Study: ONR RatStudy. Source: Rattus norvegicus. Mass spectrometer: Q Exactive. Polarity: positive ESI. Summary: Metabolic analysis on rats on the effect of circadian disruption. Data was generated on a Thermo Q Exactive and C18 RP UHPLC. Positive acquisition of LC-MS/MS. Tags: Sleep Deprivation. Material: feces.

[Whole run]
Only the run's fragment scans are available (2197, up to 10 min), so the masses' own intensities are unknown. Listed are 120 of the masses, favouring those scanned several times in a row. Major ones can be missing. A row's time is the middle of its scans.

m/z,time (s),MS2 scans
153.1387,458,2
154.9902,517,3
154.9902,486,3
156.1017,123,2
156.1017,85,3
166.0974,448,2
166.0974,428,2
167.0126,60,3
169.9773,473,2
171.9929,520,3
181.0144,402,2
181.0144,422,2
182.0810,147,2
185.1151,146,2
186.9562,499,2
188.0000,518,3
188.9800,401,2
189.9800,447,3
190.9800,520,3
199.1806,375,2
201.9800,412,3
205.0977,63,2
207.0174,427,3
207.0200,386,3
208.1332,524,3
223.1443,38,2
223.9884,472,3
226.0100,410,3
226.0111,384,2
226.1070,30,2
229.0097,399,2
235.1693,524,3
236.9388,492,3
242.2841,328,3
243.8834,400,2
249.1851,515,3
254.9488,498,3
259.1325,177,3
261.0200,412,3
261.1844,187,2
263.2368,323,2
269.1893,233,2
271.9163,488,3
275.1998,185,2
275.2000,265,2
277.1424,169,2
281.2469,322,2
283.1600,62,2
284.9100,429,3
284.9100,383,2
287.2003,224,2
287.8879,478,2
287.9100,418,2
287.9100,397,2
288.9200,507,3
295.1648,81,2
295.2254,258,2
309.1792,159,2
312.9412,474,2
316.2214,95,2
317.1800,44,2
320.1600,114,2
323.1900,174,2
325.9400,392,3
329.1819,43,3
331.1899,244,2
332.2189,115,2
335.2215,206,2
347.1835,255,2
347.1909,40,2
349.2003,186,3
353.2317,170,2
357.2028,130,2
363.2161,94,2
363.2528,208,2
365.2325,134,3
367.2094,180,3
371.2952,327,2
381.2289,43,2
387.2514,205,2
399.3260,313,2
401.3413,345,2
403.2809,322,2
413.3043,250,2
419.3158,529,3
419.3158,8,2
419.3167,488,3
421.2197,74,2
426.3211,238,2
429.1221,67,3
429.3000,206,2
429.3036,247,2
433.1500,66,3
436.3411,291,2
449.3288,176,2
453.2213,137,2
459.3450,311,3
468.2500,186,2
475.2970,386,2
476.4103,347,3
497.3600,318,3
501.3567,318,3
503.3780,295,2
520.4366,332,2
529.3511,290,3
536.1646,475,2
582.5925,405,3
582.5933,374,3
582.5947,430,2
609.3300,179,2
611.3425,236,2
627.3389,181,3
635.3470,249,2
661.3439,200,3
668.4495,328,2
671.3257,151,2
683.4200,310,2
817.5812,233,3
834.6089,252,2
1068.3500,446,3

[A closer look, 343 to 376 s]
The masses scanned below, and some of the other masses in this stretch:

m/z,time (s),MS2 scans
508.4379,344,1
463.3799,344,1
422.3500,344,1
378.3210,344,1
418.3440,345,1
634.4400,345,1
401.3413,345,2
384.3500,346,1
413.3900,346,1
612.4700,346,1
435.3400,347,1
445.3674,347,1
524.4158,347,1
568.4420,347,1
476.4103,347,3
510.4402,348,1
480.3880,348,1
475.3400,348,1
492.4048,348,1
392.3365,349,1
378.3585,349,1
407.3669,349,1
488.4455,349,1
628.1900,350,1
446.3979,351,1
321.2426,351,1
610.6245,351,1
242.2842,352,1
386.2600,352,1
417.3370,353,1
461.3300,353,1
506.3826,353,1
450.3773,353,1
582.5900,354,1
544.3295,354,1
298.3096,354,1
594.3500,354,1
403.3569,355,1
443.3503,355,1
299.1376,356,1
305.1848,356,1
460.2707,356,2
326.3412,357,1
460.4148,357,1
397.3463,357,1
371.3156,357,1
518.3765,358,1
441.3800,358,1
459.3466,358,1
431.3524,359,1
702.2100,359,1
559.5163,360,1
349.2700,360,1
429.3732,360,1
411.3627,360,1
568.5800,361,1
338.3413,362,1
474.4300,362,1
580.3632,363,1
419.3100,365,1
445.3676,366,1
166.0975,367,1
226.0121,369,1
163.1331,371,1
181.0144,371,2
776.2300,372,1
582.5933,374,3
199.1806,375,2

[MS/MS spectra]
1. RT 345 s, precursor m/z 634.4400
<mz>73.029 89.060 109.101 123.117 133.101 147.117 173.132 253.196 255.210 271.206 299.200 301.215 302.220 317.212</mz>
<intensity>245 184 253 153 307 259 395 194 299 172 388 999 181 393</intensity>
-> Small ions: 173.132 C13H17+, 147.117 C11H15+, 109.101 C8H13+, 89.060 C4H9O2+, 73.029 C3H5O2+.

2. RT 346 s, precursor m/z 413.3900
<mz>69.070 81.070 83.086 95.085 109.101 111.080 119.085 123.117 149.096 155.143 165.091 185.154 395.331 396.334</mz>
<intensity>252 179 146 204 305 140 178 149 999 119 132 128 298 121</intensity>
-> Small ions: 119.085 C9H11+, 109.101 C8H13+, 95.085 C7H11+, 81.070 C6H9+, 69.070 C5H9+.

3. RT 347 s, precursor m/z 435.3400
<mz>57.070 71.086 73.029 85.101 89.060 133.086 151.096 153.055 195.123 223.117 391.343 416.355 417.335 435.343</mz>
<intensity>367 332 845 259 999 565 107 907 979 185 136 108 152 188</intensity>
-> Small ions: 89.060 C4H9O2+, 85.101 C6H13+, 73.029 C3H5O2+, 71.086 C5H11+, 57.070 C4H9+.

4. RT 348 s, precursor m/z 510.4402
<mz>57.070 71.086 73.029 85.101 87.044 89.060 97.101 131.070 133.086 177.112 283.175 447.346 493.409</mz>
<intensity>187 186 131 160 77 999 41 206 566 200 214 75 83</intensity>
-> Fragment formulas: 283.175 C12H27O7+, 131.070 C6H11O3+, 71.086 C5H11+, 57.070 C4H9+. Ion C27H60NO7+, likely [M+NH4]+ of C27H56O7; structure open. Class: Organooxygen compounds.
Structure candidates for C27H56O7 [M+NH4]+, most likely first: CCCCCCCCCCCCCCCOCCOCCOCCOCCOCCOCCO (50%) | other (50%)

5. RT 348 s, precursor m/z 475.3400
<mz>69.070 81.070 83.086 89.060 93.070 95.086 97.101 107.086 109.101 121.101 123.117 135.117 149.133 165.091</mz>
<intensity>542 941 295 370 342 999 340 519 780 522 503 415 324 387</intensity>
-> Fragment formulas: 109.101 C8H13+, 95.086 C7H11+, 81.070 C6H9+, 69.070 C5H9+. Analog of Ergosterol peroxide (CC(C)C(C)C=CC(C)C1CCC2C1(C)CCC1C23C=CC2(CC(O)CCC12C)OO3); mass difference +46.0055, +CH2O2. That gives C29H46O5 ([M+H]+). The link is tentative.

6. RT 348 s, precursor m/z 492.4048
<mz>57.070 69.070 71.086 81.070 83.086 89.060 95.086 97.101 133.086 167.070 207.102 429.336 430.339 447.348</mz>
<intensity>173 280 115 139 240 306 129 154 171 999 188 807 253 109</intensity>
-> Assigned ions: 429.336 C28H45O3+, 167.070 C9H11O3+. Ion formula C30H54NO4+; adduct and structure open.

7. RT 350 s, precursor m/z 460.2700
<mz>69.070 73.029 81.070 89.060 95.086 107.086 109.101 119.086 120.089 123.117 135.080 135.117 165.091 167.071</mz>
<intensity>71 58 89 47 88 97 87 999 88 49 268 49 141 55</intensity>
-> Best ion formula, uncertain: C27H34N5O2+. A better scan would help confirm this.

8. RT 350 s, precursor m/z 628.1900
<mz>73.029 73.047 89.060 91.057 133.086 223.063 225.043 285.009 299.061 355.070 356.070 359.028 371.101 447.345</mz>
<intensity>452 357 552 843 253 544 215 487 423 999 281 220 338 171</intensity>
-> Likely siloxane background ion.

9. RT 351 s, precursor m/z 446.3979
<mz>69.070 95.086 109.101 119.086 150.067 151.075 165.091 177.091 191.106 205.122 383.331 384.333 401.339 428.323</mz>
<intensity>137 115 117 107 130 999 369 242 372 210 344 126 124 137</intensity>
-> Precursor loses C2H7N to 401.339. Best ion formula, uncertain: C29H52NO2+. This ion alone may not settle the call.

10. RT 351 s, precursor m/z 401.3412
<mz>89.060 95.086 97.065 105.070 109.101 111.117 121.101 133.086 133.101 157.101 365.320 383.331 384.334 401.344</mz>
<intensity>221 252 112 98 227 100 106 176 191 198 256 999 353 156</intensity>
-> Peaks explained: 383.331 C27H43O+, 365.320 C27H41+, 109.101 C8H13+, 95.086 C7H11+. Ion C27H45O2+, likely [M+H]+ of C27H44O2; structure open. Class: Steroids and steroid derivatives.
Structure candidates for C27H44O2 [M+H]+, most likely first: cholesta-5,7-dien-3beta,25-diol, CC(CCCC(C)(C)O)C1CCC2C3=CC=C4CC(O)CCC4(C)C3CCC21C (5%) | alfacalcidol, C=C1C(=CC=C2CCCC3(C)C2CCC3C(C)CCCC(C)C)CC(O)CC1O (4%) | CC(C)CCCC(C)C1CCC2C3=C(C(=O)CC21C)C1(C)CCC(O)CC1CC3 (4%) | other (87%)

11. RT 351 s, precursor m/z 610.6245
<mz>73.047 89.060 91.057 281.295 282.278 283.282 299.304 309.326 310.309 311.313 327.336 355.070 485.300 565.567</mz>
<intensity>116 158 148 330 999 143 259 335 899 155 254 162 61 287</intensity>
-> Precursor loses C2H7N to 565.567. Best ion formula, uncertain: C38H80N3O2+. This ion alone may not settle the call.

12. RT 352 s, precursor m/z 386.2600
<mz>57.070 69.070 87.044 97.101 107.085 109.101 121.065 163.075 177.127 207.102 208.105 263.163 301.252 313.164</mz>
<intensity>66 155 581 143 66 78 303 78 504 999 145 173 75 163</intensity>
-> Small ions: 109.101 C8H13+, 97.101 C7H13+, 87.044 C4H7O2+, 69.070 C5H9+, 57.070 C4H9+.

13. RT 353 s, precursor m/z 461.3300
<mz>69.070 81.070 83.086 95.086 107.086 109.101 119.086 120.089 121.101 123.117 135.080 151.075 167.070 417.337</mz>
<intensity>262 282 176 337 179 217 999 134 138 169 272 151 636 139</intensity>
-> Small ions: 119.086 C9H11+, 109.101 C8H13+, 95.086 C7H11+, 81.070 C6H9+, 69.070 C5H9+. Tentative formulas, best first: C25H49O5S+ 0.12.

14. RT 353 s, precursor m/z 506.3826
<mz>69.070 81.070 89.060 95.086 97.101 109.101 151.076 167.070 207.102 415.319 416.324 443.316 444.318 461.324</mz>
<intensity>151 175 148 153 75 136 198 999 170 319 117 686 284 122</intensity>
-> Precursor loses C2H7N to 461.324, C3H9NO2 to 415.319. Peaks explained: 443.316 C28H43O4+, 415.319 C27H43O3+, 167.070 C9H11O3+, 151.076 C9H11O2+. Best ion formula, uncertain: C30H52NO5+.

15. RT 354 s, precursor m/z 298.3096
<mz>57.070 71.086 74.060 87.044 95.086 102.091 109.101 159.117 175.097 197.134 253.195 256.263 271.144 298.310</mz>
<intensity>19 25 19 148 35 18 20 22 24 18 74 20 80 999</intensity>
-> Precursor loses C3H6 to 256.263. Ion C19H40NO+, likely [M+H]+ of C19H39NO; structure open.

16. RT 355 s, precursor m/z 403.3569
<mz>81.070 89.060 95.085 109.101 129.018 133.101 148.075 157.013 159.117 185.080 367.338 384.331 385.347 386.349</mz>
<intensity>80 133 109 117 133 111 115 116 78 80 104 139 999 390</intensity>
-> Precursor loses H2O to 385.347. Fragment formulas: 385.347 C27H45O+, 159.117 C12H15+, 109.101 C8H13+, 95.085 C7H11+, 81.070 C6H9+. Best ion formula, uncertain: C27H47O2+.
Structure candidates for C27H46O2 [M+H]+, most likely first: 7alpha-Hydroxycholesterol, CC(C)CCCC(C)C1CCC2C3C(O)C=C4CC(O)CCC4(C)C3CCC12C (27%) | CC(C)CCCC(C)C1CCC2(O)C3CC=C4CC(O)CCC4(C)C3CCC12C (13%) | 5Alpha-Cholestan-3Beta-Ol-6-One, CC(C)CCCC(C)C1CCC2C3CC(=O)C4CC(O)CCC4(C)C3CCC12C (8%) | CCCCCCCCC1CCC2C3CC(=O)C4CC(O)CCC4(C)C3CCC12C (5%) | 5a-hydroxy-6-ketocholestane, CC(C)CCCC(C)C1CCC2C3CC(=O)C4(O)CCCCC4(C)C3CCC12C (3%) | other (44%)

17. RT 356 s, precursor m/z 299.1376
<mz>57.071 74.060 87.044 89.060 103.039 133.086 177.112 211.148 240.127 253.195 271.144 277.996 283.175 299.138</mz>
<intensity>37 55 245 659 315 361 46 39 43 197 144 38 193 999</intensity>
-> Precursor loses CO to 271.144. Ion C17H19N2O3+, likely [M+H]+ of C17H18N2O3; structure open. A better scan would help confirm this.

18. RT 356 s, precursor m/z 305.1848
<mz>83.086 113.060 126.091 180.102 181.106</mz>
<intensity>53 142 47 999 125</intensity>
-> Tentative formulas, best first: C17H25N2O3+ 0.58. The first would be C17H24N2O3 as [M+H]+. Assuming C17H25N2O3+: assigned ions: 180.102 C10H14NO2+, 126.091 C7H12NO+, 113.060 C6H9O2+, 83.086 C6H11+.

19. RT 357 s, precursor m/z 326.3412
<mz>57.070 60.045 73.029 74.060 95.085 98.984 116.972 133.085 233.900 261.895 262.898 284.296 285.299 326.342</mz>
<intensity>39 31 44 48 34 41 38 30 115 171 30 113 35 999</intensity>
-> Ion formula C21H44NO+; adduct and structure open. A better scan would help confirm this.

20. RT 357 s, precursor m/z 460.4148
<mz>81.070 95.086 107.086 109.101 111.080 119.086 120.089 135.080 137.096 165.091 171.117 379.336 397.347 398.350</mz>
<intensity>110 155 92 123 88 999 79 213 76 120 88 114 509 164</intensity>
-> Fragment formulas: 397.347 C28H45O+, 135.080 C9H11O+, 119.086 C9H11+. Ion C30H54NO2+, likely [M+NH4]+ of C30H50O2; structure open.

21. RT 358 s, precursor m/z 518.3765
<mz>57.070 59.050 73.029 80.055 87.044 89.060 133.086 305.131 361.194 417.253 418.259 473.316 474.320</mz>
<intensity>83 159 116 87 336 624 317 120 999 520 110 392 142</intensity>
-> Small ions: 89.060 C4H9O2+, 87.044 C4H7O2+, 73.029 C3H5O2+, 59.050 C3H7O+, 57.070 C4H9+.

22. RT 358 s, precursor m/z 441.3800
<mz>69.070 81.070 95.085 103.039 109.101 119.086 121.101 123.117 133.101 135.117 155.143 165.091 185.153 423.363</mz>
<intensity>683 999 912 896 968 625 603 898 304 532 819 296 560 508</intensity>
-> Small ions: 123.117 C9H15+, 109.101 C8H13+, 103.039 C4H7O3+, 95.085 C7H11+, 81.070 C6H9+. Tentative formulas, best first: C24H49N4O3+ 0.26.

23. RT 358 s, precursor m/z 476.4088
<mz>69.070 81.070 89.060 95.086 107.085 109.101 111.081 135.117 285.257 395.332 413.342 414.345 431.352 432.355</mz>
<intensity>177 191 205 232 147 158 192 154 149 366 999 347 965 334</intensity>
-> Precursor loses C2H7N to 431.352. Fragments: 431.352 C28H47O3+, 413.342 C28H45O2+. Best ion formula, uncertain: C30H54NO3+.

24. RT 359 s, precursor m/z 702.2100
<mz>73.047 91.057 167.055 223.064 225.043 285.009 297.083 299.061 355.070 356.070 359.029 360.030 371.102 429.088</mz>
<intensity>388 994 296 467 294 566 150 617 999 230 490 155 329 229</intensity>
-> Likely siloxane background ion.

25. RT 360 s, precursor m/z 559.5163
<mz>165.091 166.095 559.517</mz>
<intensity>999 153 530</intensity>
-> Tentatively N-[2-(hexadecanoylamino)ethyl]hexadecanamide, CCCCCCCCCCCCCCCC(=O)NCCNC(=O)CCCCCCCCCCCCCCC or a related isomer (C34H68N2O2, [M+Na]+). Class: Fatty Acyls. This ion alone may not settle the call.

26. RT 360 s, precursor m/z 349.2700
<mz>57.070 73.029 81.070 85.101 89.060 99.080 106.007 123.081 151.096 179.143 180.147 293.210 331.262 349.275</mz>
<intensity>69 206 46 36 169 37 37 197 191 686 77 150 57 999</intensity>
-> Small ions: 123.081 C8H11O+, 89.060 C4H9O2+, 81.070 C6H9+, 73.029 C3H5O2+, 57.070 C4H9+. Tentative formulas, best first: C17H37N2O5+ 0.21.

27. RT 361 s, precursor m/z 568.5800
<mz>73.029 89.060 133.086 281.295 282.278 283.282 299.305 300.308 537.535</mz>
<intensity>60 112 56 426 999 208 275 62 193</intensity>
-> Assigned product ions: 282.278 C18H36NO+, 281.295 C18H37N2+. Tentatively N-[2-(hexadecanoylamino)ethyl]heptadecanamide, CCCCCCCCCCCCCCCCC(=O)NCCNC(=O)CCCCCCCCCCCCCCC or a related isomer (C35H70N2O2, [M+NH4]+).

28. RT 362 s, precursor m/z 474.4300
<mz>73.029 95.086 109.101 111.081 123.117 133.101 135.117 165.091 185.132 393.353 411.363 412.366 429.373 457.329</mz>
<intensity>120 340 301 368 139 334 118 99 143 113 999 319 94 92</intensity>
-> Peaks explained: 411.363 C29H47O+, 111.081 C7H11O+. Ion C31H56NO2+, likely [M+NH4]+ of C31H52O2; structure open.

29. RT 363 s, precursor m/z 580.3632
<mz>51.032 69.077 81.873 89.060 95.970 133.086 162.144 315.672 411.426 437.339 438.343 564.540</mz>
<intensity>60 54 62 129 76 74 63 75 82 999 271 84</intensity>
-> Small ions: 89.060 C4H9O2+. Tentative formulas, best first: C28H55NO9P+ 0.08.

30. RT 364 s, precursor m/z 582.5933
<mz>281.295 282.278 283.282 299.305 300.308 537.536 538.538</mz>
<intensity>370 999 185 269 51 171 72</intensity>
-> Precursor loses C2H7N to 537.536. Peaks explained: 282.278 C18H36NO+, 281.295 C18H37N2+. [M+NH4]+ of C36H72N2O2; probably N-[2-(hexadecanoylamino)ethyl]octadecanamide, CCCCCCCCCCCCCCCCCC(=O)NCCNC(=O)CCCCCCCCCCCCCCC or a near isomer.

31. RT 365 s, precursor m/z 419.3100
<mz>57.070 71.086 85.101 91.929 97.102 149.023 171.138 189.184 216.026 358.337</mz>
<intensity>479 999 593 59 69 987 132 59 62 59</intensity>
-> Small ions: 97.102 C7H13+, 85.101 C6H13+, 71.086 C5H11+, 57.070 C4H9+. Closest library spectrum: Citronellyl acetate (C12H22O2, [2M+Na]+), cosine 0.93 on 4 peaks; too weak to name it.

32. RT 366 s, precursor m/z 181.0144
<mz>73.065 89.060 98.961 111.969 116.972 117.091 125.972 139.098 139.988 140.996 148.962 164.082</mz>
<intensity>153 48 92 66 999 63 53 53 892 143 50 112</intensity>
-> Likely inorganic or metal-containing ion.

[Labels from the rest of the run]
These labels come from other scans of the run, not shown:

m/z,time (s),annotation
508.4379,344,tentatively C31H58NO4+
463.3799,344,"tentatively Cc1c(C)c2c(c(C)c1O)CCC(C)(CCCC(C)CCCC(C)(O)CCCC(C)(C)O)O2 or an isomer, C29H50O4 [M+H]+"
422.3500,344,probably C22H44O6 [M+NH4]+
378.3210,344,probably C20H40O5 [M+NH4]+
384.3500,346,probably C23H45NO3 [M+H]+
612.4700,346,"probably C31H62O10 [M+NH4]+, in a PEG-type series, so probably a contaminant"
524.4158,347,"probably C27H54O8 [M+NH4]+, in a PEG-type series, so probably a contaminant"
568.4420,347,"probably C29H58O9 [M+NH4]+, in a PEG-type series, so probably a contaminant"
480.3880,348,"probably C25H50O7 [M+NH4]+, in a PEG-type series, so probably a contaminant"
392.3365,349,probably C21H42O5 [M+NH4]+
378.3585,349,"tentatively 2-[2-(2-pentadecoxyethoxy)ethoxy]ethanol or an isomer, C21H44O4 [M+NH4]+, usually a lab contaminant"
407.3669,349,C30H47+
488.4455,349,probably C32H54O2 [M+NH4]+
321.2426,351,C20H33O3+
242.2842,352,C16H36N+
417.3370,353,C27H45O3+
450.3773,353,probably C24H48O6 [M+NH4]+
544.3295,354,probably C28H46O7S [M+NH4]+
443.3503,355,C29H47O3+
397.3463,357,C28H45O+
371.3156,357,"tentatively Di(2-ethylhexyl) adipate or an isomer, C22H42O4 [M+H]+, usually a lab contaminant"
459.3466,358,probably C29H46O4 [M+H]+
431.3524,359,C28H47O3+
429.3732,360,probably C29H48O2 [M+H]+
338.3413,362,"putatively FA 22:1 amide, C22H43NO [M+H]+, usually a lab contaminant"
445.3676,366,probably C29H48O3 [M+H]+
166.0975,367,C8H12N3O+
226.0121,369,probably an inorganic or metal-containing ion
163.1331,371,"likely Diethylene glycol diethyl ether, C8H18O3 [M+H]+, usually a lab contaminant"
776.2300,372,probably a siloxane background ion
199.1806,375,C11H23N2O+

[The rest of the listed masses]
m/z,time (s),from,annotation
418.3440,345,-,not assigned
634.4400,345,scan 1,not assigned
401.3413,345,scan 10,probably C27H44O2 [M+H]+
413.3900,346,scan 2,not assigned
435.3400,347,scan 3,not assigned
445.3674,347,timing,probably [M+H-H2O]+ of the molecule that gives 463.3799 (C29H50O4)
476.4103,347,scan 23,tentatively C30H54NO3+
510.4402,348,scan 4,probably C27H56O7 [M+NH4]+
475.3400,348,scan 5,probably C29H46O5 [M+H]+
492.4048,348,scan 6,C30H54NO4+
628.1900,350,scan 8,probably a siloxane background ion
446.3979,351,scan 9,tentatively C29H52NO2+
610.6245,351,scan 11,tentatively C38H80N3O2+
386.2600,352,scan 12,not assigned
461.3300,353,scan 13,not assigned
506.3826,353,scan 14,tentatively C30H52NO5+
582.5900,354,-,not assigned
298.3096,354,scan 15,probably C19H39NO [M+H]+
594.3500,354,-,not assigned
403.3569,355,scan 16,tentatively C27H47O2+
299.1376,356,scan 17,probably C17H18N2O3 [M+H]+
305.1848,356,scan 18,not assigned
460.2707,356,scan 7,tentatively C27H34N5O2+
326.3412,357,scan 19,probably C21H44NO+
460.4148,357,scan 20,probably C30H50O2 [M+NH4]+
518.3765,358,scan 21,not assigned
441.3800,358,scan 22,not assigned
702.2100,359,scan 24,probably a siloxane background ion
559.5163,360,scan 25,"tentatively N-[2-(hexadecanoylamino)ethyl]hexadecanamide or an isomer, C34H68N2O2 [M+Na]+, usually a lab contaminant"
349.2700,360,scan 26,not assigned
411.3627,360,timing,probably [M+H-H2O]+ of the molecule that gives 429.3732 (C29H48O2)
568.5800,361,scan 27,"tentatively N-[2-(hexadecanoylamino)ethyl]heptadecanamide or an isomer, C35H70N2O2 [M+NH4]+, usually a lab contaminant"
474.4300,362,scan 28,probably C31H52O2 [M+NH4]+
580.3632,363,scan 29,not assigned
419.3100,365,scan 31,not assigned
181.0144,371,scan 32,probably an inorganic or metal-containing ion
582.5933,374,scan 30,"likely N-[2-(hexadecanoylamino)ethyl]octadecanamide or an isomer, C36H72N2O2 [M+NH4]+, usually a lab contaminant"

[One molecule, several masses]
- At 344 s, 2 masses probably come from one molecule, tentatively Cc1c(C)c2c(c(C)c1O)CCC(C)(CCCC(C)CCCC(C)(O)CCCC(C)(C)O)O2 or an isomer (C29H50O4): 463.3799 [M+H]+ and 445.3674 [M+H-H2O]+.
- At 360 s, 2 masses probably come from one molecule, C29H48O2: 429.3732 [M+H]+ and 411.3627 [M+H-H2O]+.